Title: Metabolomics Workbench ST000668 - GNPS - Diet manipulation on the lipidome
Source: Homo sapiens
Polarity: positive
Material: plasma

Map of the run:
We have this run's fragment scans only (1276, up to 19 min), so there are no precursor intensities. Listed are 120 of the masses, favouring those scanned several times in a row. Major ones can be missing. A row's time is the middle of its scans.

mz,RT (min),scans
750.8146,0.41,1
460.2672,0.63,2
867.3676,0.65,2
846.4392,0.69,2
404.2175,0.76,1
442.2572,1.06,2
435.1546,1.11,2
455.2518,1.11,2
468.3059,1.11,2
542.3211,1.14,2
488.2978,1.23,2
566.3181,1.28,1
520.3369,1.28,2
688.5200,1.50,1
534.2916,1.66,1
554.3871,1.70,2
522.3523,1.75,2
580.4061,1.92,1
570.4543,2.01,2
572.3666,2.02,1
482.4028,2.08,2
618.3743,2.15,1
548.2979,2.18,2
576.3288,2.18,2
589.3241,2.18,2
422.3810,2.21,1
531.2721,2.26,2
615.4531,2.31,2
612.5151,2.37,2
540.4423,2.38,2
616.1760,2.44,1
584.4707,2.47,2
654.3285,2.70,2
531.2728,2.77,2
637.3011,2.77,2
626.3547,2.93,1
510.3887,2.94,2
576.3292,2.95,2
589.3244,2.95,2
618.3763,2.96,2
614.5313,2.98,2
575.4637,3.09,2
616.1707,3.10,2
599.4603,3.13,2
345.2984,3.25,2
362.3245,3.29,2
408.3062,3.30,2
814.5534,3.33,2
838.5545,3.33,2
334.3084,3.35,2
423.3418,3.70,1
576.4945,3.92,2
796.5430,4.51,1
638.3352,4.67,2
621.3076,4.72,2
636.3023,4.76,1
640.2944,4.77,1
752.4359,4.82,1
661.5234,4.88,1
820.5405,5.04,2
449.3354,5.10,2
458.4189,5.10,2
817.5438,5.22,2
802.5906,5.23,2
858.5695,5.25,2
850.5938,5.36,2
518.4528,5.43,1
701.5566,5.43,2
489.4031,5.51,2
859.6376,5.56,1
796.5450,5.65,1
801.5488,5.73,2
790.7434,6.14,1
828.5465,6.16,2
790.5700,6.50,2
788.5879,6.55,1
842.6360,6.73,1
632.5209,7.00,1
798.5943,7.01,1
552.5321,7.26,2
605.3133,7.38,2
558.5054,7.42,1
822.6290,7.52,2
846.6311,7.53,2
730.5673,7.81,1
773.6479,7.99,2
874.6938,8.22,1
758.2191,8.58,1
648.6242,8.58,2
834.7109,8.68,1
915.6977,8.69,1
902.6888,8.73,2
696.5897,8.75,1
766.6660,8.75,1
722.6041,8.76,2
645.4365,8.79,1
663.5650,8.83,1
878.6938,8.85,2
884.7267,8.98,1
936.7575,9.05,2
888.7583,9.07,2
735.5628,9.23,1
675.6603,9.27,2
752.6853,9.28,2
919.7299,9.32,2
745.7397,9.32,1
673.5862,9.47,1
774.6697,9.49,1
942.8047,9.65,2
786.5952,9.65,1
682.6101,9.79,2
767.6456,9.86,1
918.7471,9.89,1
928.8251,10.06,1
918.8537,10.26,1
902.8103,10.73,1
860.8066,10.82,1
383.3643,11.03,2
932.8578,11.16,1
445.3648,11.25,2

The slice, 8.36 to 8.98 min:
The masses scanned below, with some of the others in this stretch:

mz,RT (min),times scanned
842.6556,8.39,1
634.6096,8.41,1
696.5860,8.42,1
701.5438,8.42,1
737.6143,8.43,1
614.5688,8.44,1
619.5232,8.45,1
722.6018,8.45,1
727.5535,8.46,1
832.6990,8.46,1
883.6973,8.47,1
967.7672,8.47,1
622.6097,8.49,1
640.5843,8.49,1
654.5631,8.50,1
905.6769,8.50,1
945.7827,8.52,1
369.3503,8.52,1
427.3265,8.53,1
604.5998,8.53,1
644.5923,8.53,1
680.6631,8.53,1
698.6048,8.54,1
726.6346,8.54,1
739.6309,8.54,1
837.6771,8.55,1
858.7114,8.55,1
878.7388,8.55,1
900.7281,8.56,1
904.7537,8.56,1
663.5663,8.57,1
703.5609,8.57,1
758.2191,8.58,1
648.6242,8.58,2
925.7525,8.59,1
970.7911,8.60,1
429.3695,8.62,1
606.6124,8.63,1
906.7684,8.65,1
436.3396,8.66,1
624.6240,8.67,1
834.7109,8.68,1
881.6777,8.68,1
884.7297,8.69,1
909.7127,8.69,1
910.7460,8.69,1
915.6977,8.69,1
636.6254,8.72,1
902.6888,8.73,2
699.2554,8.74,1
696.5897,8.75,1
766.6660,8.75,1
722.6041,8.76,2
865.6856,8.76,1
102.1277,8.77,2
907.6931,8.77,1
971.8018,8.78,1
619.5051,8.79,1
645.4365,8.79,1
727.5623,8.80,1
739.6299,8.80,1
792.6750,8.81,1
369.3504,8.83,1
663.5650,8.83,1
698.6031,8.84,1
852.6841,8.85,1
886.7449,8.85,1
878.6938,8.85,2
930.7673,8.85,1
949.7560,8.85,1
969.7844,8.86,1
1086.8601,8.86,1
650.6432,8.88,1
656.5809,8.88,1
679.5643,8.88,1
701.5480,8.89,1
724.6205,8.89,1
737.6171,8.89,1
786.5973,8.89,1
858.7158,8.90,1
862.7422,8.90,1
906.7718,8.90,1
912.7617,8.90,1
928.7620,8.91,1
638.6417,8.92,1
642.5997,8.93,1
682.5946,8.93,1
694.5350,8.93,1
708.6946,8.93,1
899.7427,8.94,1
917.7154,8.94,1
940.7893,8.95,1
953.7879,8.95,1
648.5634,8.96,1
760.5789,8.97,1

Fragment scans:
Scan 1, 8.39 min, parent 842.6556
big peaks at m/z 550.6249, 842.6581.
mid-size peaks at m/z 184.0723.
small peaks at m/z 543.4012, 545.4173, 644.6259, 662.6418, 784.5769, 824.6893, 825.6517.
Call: Best ion formula, uncertain: C48H93NO8P+. This scan alone may not settle the call. Estimated probability 0.66.
Fragment ions: m/z 842.6581 C48H93NO8P+ (precursor); m/z 662.6418 C43H84NO3+ (C5H9O5P lost); m/z 550.6249 C38H80N+; m/z 184.0723 C5H15NO4P+

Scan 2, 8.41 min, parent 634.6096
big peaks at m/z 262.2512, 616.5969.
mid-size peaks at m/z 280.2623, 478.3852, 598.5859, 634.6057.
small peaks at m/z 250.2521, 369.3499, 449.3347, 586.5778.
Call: The ion is C41H80NO3+. This scan alone may not settle the call.

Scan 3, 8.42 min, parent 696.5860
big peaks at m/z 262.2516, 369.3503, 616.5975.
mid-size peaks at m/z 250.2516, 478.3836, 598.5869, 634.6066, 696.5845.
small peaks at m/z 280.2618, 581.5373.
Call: Best ion formula, uncertain: C45H78NO4+. This scan alone may not settle the call.

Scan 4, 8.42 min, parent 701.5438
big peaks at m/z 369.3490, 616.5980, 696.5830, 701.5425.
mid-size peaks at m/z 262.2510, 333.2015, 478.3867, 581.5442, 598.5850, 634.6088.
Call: The ion is C45H74NaO4+. This ion alone may not settle the call. Much of the strong signal is not assigned to this ion.

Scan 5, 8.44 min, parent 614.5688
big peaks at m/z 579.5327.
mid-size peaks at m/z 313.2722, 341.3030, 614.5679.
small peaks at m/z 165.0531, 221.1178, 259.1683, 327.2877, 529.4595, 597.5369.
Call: Level 3: C37H72O5 | [M+NH4]+ | DG 16:0_18:0 or isomer. Compound class: diacylglycerol.
Fragment ions: m/z 614.5679 C37H76NO5+ (precursor); m/z 579.5327 C37H71O4+ (H2O + NH3 lost); m/z 341.3030 C21H41O3+; m/z 327.2877 C20H39O3+; m/z 313.2722 C19H37O3+

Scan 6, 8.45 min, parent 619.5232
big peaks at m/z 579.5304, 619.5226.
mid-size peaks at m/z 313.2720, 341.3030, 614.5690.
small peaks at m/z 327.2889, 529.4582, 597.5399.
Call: Appears at about the same time as scan 5, and the two masses fit one molecule, C37H72O5, as [M+NH4]+ there and [M+Na]+ here. So this ion is probably C37H72NaO5+.
Fragment ions: m/z 619.5226 C37H72NaO5+ (precursor); m/z 341.3030 C21H41O3+; m/z 313.2720 C19H37O3+

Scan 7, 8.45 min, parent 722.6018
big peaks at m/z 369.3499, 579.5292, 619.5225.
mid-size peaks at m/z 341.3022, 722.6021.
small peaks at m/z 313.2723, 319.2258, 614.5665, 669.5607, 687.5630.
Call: Likely formula C47H76O4 ([M+NH4]+, ion C47H80NO4+). This scan alone may not settle the call. Estimated probability 0.71.
Fragment ions: m/z 722.6021 C47H80NO4+ (precursor); m/z 619.5225 C46H67+; m/z 614.5665 C44H72N+ (C3H8O4 lost); m/z 369.3499 C27H45+; m/z 341.3022 C21H41O3+; m/z 313.2723 C19H37O3+

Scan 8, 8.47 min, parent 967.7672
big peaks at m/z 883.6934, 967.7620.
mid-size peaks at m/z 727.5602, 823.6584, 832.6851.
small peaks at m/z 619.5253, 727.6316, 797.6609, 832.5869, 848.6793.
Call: Best ion formula, uncertain: C62H104NaO6+. Estimated probability 0.74.
Fragment ions: m/z 967.7620 C62H104NaO6+ (precursor); m/z 823.6584 C54H88NaO4+ (C8H16O2 lost); m/z 727.6316 C49H84NaO2+

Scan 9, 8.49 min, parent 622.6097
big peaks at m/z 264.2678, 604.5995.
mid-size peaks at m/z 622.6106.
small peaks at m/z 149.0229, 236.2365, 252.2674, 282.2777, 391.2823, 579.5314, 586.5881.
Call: Level 3: Cer 18:1;O2/22:0 | C40H79NO3 | [M+H]+.
Fragment ions: m/z 622.6106 C40H80NO3+ (precursor); m/z 604.5995 C40H78NO2+ (H2O lost); m/z 586.5881 C40H76NO+ (2 H2O lost); m/z 282.2777 C18H36NO+; m/z 264.2678 C18H34N+

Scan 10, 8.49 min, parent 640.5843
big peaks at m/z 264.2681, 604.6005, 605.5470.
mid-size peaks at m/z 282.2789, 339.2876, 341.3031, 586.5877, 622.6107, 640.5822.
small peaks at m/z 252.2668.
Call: The ion is C39H78NO5+. Estimated probability 1.00. Class: Glycerolipids.
Fragment ions: m/z 640.5822 C39H78NO5+ (precursor); m/z 605.5470 C39H73O4+ (H2O + NH3 lost); m/z 341.3031 C21H41O3+; m/z 339.2876 C21H39O3+; m/z 282.2789 C18H36NO+; m/z 264.2681 C18H34N+; m/z 252.2668 C17H34N+

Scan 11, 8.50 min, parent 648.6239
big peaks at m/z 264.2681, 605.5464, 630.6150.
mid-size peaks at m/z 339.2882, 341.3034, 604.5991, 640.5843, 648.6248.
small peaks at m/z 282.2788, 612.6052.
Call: [M+H]+ of Cer 18:1;O2/24:1, C42H81NO3 (rule-based lipid annotation). Double-bond positions are not determined.
Fragment ions: m/z 648.6248 C42H82NO3+ (precursor); m/z 630.6150 C42H80NO2+ (H2O lost); m/z 612.6052 C42H78NO+ (2 H2O lost); m/z 604.5991 C40H78NO2+ (C2H4O lost); m/z 341.3034 C21H41O3+; m/z 339.2882 C21H39O3+; m/z 282.2788 C18H36NO+; m/z 264.2681 C18H34N+

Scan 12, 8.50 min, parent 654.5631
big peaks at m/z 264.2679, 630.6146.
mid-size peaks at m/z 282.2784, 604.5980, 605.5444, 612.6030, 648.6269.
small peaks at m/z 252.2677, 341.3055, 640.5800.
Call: Best ion formula, uncertain: C39H76NO6+. This scan alone may not settle the call. Much of the strong signal is not assigned to this ion.

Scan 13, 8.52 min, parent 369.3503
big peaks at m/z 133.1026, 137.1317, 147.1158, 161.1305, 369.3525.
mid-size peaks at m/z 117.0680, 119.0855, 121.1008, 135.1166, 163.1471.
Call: The ion is C27H45+. May be an in-source fragment. Estimated probability 0.92.
Fragment ions: m/z 369.3525 C27H45+ (precursor); m/z 163.1471 C12H19+; m/z 147.1158 C11H15+; m/z 137.1317 C10H17+; m/z 135.1166 C10H15+; m/z 121.1008 C9H13+; m/z 119.0855 C9H11+

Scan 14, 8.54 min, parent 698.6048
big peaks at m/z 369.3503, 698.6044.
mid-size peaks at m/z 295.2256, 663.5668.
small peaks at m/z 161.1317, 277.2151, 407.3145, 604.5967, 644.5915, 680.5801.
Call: Likely formula C45H76O4 ([M+NH4]+, ion C45H80NO4+). Estimated probability 0.97. Class: Steroids and steroid derivatives.
Fragment ions: m/z 698.6044 C45H80NO4+ (precursor); m/z 663.5668 C45H75O3+ (H2O + NH3 lost); m/z 369.3503 C27H45+; m/z 295.2256 C18H31O3+

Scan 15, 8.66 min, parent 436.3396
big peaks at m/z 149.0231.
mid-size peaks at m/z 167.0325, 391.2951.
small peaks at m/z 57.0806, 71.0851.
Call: The ion is C26H46NO4+. Estimated probability 0.93. Class: Benzene and substituted derivatives.
Structure candidates for C26H42O4 [M+NH4]+, most likely first: Dinonyl phthalate, CCCCCCCCCOC(=O)c1ccccc1C(=O)OCCCCCCCCC: 25%; 2-octadecoxycarbonylbenzoic acid, CCCCCCCCCCCCCCCCCCOC(=O)c1ccccc1C(=O)O: 7%; Octyl decyl phthalate, CCCCCCCCCCOC(=O)c1ccccc1C(=O)OCCCCCCCC: 7%; 2-(2-methylheptadecan-4-yloxycarbonyl)benzoic acid, CCCCCCCCCCCCCC(CC(C)C)OC(=O)c1ccccc1C(=O)O: 5%; 2-(16-methylheptadecan-5-yloxycarbonyl)benzoic acid, CCCCC(CCCCCCCCCCC(C)C)OC(=O)c1ccccc1C(=O)O: 5%; not listed: 51%
Fragment ions: m/z 167.0325 C8H7O4+; m/z 149.0231 C8H5O3+; m/z 71.0851 C5H11+

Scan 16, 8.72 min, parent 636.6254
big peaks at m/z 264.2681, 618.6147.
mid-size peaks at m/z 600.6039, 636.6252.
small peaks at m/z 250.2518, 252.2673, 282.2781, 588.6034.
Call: The fragments point to ceramide: Cer 18:1;O2/23:0, C41H81NO3, [M+H]+.
Fragment ions: m/z 636.6252 C41H82NO3+ (precursor); m/z 618.6147 C41H80NO2+ (H2O lost); m/z 600.6039 C41H78NO+ (2 H2O lost); m/z 282.2781 C18H36NO+; m/z 264.2681 C18H34N+

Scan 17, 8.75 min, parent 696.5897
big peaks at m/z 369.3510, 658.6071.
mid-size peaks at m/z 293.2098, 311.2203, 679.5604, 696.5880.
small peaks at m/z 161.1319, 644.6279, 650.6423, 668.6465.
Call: Likely formula C45H74O4 ([M+NH4]+, ion C45H78NO4+). Estimated probability 0.95. Class: Steroids and steroid derivatives.
Fragment ions: m/z 696.5880 C45H78NO4+ (precursor); m/z 679.5604 C45H75O4+ (NH3 lost); m/z 369.3510 C27H45+; m/z 311.2203 C18H31O4+; m/z 293.2098 C18H29O3+

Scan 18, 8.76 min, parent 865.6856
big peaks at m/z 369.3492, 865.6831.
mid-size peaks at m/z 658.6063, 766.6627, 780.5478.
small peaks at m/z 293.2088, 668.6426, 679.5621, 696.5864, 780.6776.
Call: Best ion formula, uncertain: C53H94NaO7+.

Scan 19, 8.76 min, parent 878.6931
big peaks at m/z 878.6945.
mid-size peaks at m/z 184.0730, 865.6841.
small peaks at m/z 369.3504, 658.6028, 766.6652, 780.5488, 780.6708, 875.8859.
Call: Level 3: PC O-44:5 | C52H96NO7P | [M+H]+.
Fragment ions: m/z 878.6945 C52H97NO7P+ (precursor); m/z 369.3504 C27H45+; m/z 184.0730 C5H15NO4P+

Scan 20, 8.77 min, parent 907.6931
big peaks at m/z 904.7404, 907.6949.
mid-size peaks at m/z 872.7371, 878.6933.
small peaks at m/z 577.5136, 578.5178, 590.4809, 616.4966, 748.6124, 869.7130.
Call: The ion is C55H96NaO8+. This ion alone may not settle the call.

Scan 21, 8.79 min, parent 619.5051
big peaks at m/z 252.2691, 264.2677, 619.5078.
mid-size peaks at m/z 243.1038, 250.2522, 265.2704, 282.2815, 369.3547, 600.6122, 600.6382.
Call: Best ion formula, uncertain: C34H71N2O5S+. Estimated probability 0.59.
Structure candidates for C34H67NO5S [M+NH4]+, most likely first: N-(hexadecanoyl)-deoxysphing-4-enine-1-sulfonate, CCCCCCCCCCCCCC=CC(O)C(CS(=O)(=O)O)NC(=O)CCCCCCCCCCCCCCC: 39%; not listed: 61%
Fragment ions: m/z 619.5078 C34H71N2O5S+ (precursor); m/z 369.3547 C24H49S+; m/z 264.2677 C18H34N+; m/z 252.2691 C17H34N+; m/z 250.2522 C17H32N+; m/z 243.1038 C12H19O3S+

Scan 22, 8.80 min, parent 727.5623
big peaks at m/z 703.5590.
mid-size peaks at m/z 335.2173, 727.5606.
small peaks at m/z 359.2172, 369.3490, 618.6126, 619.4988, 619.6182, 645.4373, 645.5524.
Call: Best ion formula, uncertain: C47H76NaO4+. This ion alone may not settle the call.

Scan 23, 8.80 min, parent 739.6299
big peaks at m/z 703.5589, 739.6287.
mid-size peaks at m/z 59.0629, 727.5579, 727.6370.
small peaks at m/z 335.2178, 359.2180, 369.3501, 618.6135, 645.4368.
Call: Best ion formula, uncertain: C47H83N2O4+. This ion alone may not settle the call.

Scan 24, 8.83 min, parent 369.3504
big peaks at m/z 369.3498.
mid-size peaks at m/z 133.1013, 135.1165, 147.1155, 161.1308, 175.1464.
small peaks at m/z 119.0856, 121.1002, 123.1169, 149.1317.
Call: The ion is C27H45+. Estimated probability 1.00. Class: Steroids and steroid derivatives. May be an in-source fragment.
Fragment ions: m/z 369.3498 C27H45+ (precursor); m/z 149.1317 C11H17+; m/z 147.1155 C11H15+; m/z 135.1165 C10H15+; m/z 133.1013 C10H13+; m/z 123.1169 C9H15+; m/z 121.1002 C9H13+; m/z 119.0856 C9H11+

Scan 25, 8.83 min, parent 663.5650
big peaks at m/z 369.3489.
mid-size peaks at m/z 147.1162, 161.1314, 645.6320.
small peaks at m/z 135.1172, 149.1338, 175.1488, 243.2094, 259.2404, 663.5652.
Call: Likely formula C45H74O3 ([M+H]+, ion C45H75O3+). Estimated probability 0.91. Class: Steroids and steroid derivatives.
Structure candidates for C45H74O3 [M+H]+, most likely first: CCCCCc1oc(CCCCCCC(=O)OC2CCC3(C)C(=CCC4C3CCC3(C)C(C(C)CCCC(C)C)CCC43)C2)c(C)c1C: 14%; not listed: 86%
Fragment ions: m/z 663.5652 C45H75O3+ (precursor); m/z 369.3489 C27H45+; m/z 259.2404 C19H31+; m/z 243.2094 C18H27+; m/z 161.1314 C12H17+; m/z 147.1162 C11H15+; m/z 135.1172 C10H15+

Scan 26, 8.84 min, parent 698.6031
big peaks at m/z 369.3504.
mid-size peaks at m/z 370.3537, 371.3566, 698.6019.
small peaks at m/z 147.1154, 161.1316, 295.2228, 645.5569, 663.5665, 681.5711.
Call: Likely formula C45H76O4 ([M+NH4]+, ion C45H80NO4+). Estimated probability 0.93. Class: Steroids and steroid derivatives.
Fragment ions: m/z 698.6019 C45H80NO4+ (precursor); m/z 663.5665 C45H75O3+ (H2O + NH3 lost); m/z 369.3504 C27H45+

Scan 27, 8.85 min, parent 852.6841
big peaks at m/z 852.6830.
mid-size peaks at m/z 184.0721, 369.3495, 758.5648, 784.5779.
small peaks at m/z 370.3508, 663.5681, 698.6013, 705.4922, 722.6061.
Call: [M+H]+ of PC O-42:4, C50H94NO7P (rule-based lipid annotation).
Fragment ions: m/z 852.6830 C50H95NO7P+ (precursor); m/z 369.3495 C27H45+; m/z 184.0721 C5H15NO4P+

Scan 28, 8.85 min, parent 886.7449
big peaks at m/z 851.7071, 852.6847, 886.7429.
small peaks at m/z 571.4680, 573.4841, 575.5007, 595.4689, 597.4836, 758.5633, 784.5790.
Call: Best ion formula, uncertain: C55H100NO7+.
Fragment ions: m/z 886.7429 C55H100NO7+ (precursor); m/z 851.7071 C55H95O6+ (H2O + NH3 lost); m/z 597.4836 C39H65O4+; m/z 575.5007 C37H67O4+; m/z 573.4841 C37H65O4+

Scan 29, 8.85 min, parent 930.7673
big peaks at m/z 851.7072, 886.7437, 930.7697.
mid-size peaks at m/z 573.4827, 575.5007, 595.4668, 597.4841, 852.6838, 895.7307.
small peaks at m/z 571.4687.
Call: Best ion formula, uncertain: C57H102NO8+. What was isolated is the M+2 isotope of that ion. Estimated probability 0.57.

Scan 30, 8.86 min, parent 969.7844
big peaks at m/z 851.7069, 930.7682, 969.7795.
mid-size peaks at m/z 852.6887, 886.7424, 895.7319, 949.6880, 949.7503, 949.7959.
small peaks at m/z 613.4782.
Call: Best ion formula, uncertain: C62H106NaO6+.

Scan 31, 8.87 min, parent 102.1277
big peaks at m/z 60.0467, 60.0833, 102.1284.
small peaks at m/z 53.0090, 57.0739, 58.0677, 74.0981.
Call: Best ion formula, uncertain: C6H16N+. Much of the strong signal is not assigned to this ion.

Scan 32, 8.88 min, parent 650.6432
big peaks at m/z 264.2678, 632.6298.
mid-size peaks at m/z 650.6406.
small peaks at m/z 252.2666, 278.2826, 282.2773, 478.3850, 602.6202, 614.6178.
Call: Fragments are those of a ceramide. Mass fits Cer 18:1;O2/24:0, C42H83NO3, as [M+H]+.
Fragment ions: m/z 650.6406 C42H84NO3+ (precursor); m/z 632.6298 C42H82NO2+ (H2O lost); m/z 282.2773 C18H36NO+; m/z 264.2678 C18H34N+

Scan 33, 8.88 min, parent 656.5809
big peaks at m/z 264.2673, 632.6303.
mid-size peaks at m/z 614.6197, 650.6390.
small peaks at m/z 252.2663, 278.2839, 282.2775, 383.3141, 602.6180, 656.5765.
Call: Best ion formula, uncertain: C39H78NO6+. Much of the strong signal is not assigned to this ion.

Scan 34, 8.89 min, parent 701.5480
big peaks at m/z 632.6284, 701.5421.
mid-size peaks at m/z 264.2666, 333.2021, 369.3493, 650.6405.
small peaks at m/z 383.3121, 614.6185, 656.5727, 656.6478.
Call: Best ion formula, uncertain: C45H74NaO4+. This ion alone may not settle the call.

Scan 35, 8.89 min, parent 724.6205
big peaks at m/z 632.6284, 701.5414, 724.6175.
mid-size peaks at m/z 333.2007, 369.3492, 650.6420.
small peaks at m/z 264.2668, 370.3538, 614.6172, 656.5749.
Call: Best ion formula, uncertain: C47H82NO4+. This scan alone may not settle the call. Much of the strong signal is not assigned to this ion.

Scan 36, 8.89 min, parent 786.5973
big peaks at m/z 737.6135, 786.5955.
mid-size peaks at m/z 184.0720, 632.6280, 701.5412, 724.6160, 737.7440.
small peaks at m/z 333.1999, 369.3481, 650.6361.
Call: phosphatidylcholine; PC 36:2; C44H84NO8P; [M+H]+. Sum composition; the individual chains are not resolved.
Fragment ions: m/z 786.5955 C44H85NO8P+ (precursor); m/z 184.0720 C5H15NO4P+

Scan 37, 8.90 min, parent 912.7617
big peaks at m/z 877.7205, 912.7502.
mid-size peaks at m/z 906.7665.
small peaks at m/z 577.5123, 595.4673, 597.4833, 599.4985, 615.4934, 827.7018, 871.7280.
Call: Best ion formula, uncertain: C57H102NO7+.
Fragment ions: m/z 877.7205 C57H97O6+ (H2O + NH3 lost); m/z 615.4934 C39H67O5+; m/z 599.4985 C39H67O4+; m/z 597.4833 C39H65O4+; m/z 595.4673 C39H63O4+

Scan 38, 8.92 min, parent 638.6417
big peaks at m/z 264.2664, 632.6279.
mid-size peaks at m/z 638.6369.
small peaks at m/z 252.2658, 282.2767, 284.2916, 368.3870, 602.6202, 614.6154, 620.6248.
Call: Best ion formula, uncertain: C41H84NO3+. This scan alone may not settle the call. Much of the strong signal is not assigned to this ion.

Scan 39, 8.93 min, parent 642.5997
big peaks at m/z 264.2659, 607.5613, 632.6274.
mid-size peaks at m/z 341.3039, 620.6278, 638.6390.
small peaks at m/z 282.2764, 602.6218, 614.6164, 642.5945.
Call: The ion is C39H80NO5+. This scan alone may not settle the call. Much of the strong signal is not assigned to this ion.

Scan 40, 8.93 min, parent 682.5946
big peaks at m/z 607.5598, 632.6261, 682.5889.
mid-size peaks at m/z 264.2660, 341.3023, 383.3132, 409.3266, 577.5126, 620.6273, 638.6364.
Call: Best ion formula, uncertain: C41H80NO6+. This scan alone may not settle the call. Much of the strong signal is not assigned to this ion.

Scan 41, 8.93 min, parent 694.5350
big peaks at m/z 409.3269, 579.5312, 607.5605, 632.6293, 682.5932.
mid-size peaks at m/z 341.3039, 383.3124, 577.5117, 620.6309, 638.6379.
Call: The ion is C37H77NO8P+. This scan alone may not settle the call. Much of the strong signal is not assigned to this ion.

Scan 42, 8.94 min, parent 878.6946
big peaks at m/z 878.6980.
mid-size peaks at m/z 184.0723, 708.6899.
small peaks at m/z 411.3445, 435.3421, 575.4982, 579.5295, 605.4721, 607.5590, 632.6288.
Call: [M+H]+ of PC O-44:5, C52H96NO7P (rule-based lipid annotation). Only the total of carbons and double bonds is known.
Fragment ions: m/z 878.6980 C52H97NO7P+ (precursor); m/z 632.6288 C42H82NO2+; m/z 411.3445 C25H47O4+; m/z 184.0723 C5H15NO4P+

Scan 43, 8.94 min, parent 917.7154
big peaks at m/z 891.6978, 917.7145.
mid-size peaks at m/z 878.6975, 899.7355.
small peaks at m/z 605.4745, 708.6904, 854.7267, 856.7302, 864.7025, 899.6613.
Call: Best ion formula, uncertain: C57H98NaO7+.
Fragment ions: m/z 917.7145 C57H98NaO7+ (precursor); m/z 891.6978 C55H96NaO7+ (C2H2 lost)

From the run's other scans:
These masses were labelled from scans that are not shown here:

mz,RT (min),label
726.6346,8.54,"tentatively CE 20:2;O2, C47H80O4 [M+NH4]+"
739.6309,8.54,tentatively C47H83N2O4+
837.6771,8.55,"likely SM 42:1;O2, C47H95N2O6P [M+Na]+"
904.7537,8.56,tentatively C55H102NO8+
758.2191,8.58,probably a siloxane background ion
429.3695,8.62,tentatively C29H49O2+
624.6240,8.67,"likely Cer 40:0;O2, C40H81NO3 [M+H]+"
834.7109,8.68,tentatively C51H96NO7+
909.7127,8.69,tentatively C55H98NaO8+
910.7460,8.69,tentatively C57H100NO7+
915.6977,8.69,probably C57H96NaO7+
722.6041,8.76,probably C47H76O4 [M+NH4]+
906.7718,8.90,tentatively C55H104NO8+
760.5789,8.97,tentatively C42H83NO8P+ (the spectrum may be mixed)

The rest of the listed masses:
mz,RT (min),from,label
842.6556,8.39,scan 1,tentatively C48H93NO8P+
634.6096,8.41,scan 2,probably C41H80NO3+
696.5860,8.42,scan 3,tentatively C45H78NO4+
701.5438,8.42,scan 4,probably C45H74NaO4+ (the spectrum may be mixed)
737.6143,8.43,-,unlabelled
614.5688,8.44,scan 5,"tentatively DG 16:0_18:0 or an isomer, C37H72O5 [M+NH4]+"
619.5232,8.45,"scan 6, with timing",probably [M+Na]+ of the molecule that gives 614.5688 (tentatively DG 16:0_18:0 or an isomer)
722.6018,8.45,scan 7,probably C47H76O4 [M+NH4]+
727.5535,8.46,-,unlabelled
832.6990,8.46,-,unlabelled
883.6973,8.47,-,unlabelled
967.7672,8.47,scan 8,tentatively C62H104NaO6+
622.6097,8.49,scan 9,"Cer 18:1;O2/22:0, C40H79NO3 [M+H]+"
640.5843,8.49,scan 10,C39H78NO5+
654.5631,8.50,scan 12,tentatively C39H76NO6+ (the spectrum may be mixed)
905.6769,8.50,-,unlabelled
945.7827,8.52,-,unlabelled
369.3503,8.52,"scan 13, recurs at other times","C27H45+ (perhaps background, or a peak's tail)"
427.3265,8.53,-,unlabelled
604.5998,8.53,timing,probably [M+H-H2O]+ of the molecule that gives 622.6097 (Cer 18:1;O2/22:0)
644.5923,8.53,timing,probably [M+Na]+ of the molecule that gives 622.6097 (Cer 18:1;O2/22:0)
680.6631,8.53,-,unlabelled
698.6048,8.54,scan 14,probably C45H76O4 [M+NH4]+
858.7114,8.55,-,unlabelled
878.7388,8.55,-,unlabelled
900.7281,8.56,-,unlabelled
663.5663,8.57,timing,probably [M+H-H2O]+ of the molecule that gives 698.6048 (C45H76O4)
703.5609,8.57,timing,probably [M+Na]+ of the molecule that gives 698.6048 (C45H76O4)
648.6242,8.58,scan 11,"Cer 18:1;O2/24:1, C42H81NO3 [M+H]+"
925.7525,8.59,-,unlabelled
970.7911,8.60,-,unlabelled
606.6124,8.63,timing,probably [M+H-H2O]+ of the molecule that gives 624.6240 (likely Cer 40:0;O2)
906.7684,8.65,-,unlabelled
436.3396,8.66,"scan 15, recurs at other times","C26H46NO4+ (perhaps background, or a peak's tail)"
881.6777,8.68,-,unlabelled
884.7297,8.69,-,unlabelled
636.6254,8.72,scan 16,"Cer 18:1;O2/23:0, C41H81NO3 [M+H]+"
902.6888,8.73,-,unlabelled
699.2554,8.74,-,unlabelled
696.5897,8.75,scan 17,probably C45H74O4 [M+NH4]+
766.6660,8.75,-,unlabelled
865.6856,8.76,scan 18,tentatively C53H94NaO7+
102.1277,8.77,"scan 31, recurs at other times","tentatively C6H16N+ (the spectrum may be mixed) (perhaps background, or a peak's tail)"
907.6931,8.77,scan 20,probably C55H96NaO8+
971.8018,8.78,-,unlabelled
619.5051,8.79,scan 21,tentatively C34H71N2O5S+
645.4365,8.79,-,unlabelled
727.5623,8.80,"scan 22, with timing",probably [M+Na]+ of the molecule that gives 722.6041 (C47H76O4)
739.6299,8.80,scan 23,tentatively C47H83N2O4+
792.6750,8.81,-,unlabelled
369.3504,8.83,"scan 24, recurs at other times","C27H45+ (perhaps background, or a peak's tail)"
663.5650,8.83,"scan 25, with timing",probably [M+H-H2O]+ of the molecule that gives 698.6031 (C45H76O4)
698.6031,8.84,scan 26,probably C45H76O4 [M+NH4]+
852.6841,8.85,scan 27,"PC O-42:4, C50H94NO7P [M+H]+"
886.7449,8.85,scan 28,tentatively C55H100NO7+
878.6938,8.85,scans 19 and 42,"PC O-44:5, C52H96NO7P [M+H]+"
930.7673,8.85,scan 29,perhaps an isotope peak of C57H102NO8+
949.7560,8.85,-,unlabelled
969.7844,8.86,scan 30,tentatively C62H106NaO6+
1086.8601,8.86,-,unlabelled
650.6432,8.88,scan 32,"Cer 18:1;O2/24:0, C42H83NO3 [M+H]+"
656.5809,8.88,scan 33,tentatively C39H78NO6+ (the spectrum may be mixed)
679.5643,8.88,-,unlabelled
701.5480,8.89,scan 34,tentatively C45H74NaO4+
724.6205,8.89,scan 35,tentatively C47H82NO4+ (the spectrum may be mixed)
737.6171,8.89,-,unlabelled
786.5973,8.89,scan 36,"PC 36:2, C44H84NO8P [M+H]+"
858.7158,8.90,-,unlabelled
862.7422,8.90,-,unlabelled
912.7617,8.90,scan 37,tentatively C57H102NO7+
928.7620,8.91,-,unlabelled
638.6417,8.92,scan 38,tentatively C41H84NO3+ (the spectrum may be mixed)
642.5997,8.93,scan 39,probably C39H80NO5+ (the spectrum may be mixed)
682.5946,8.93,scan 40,tentatively C41H80NO6+ (the spectrum may be mixed)
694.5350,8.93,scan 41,probably C37H77NO8P+ (the spectrum may be mixed)
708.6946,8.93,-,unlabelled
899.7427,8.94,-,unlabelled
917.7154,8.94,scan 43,tentatively C57H98NaO7+
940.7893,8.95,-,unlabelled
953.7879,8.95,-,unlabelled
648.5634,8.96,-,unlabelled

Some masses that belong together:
- At 8.44 min, 2 masses probably come from one molecule, tentatively DG 16:0_18:0 or an isomer (C37H72O5): 614.5688 [M+NH4]+ and 619.5232 [M+Na]+.
- At 8.49 min, 3 masses probably come from one molecule, Cer 18:1;O2/22:0 (C40H79NO3): 622.6097 [M+H]+, 644.5923 [M+Na]+ and 604.5998 [M+H-H2O]+.
- At 8.54 min, 3 masses probably come from one molecule, C45H76O4: 698.6048 [M+NH4]+, 703.5609 [M+Na]+ and 663.5663 [M+H-H2O]+.
- At 8.67 min, 2 masses probably come from one molecule, likely Cer 40:0;O2 (C40H81NO3): 624.6240 [M+H]+ and 606.6124 [M+H-H2O]+.
- At 8.76 min, 2 masses probably come from one molecule, C47H76O4: 722.6041 [M+NH4]+ and 727.5623 [M+Na]+.
- At 8.84 min, 2 masses probably come from one molecule, C45H76O4: 698.6031 [M+NH4]+ and 663.5650 [M+H-H2O]+.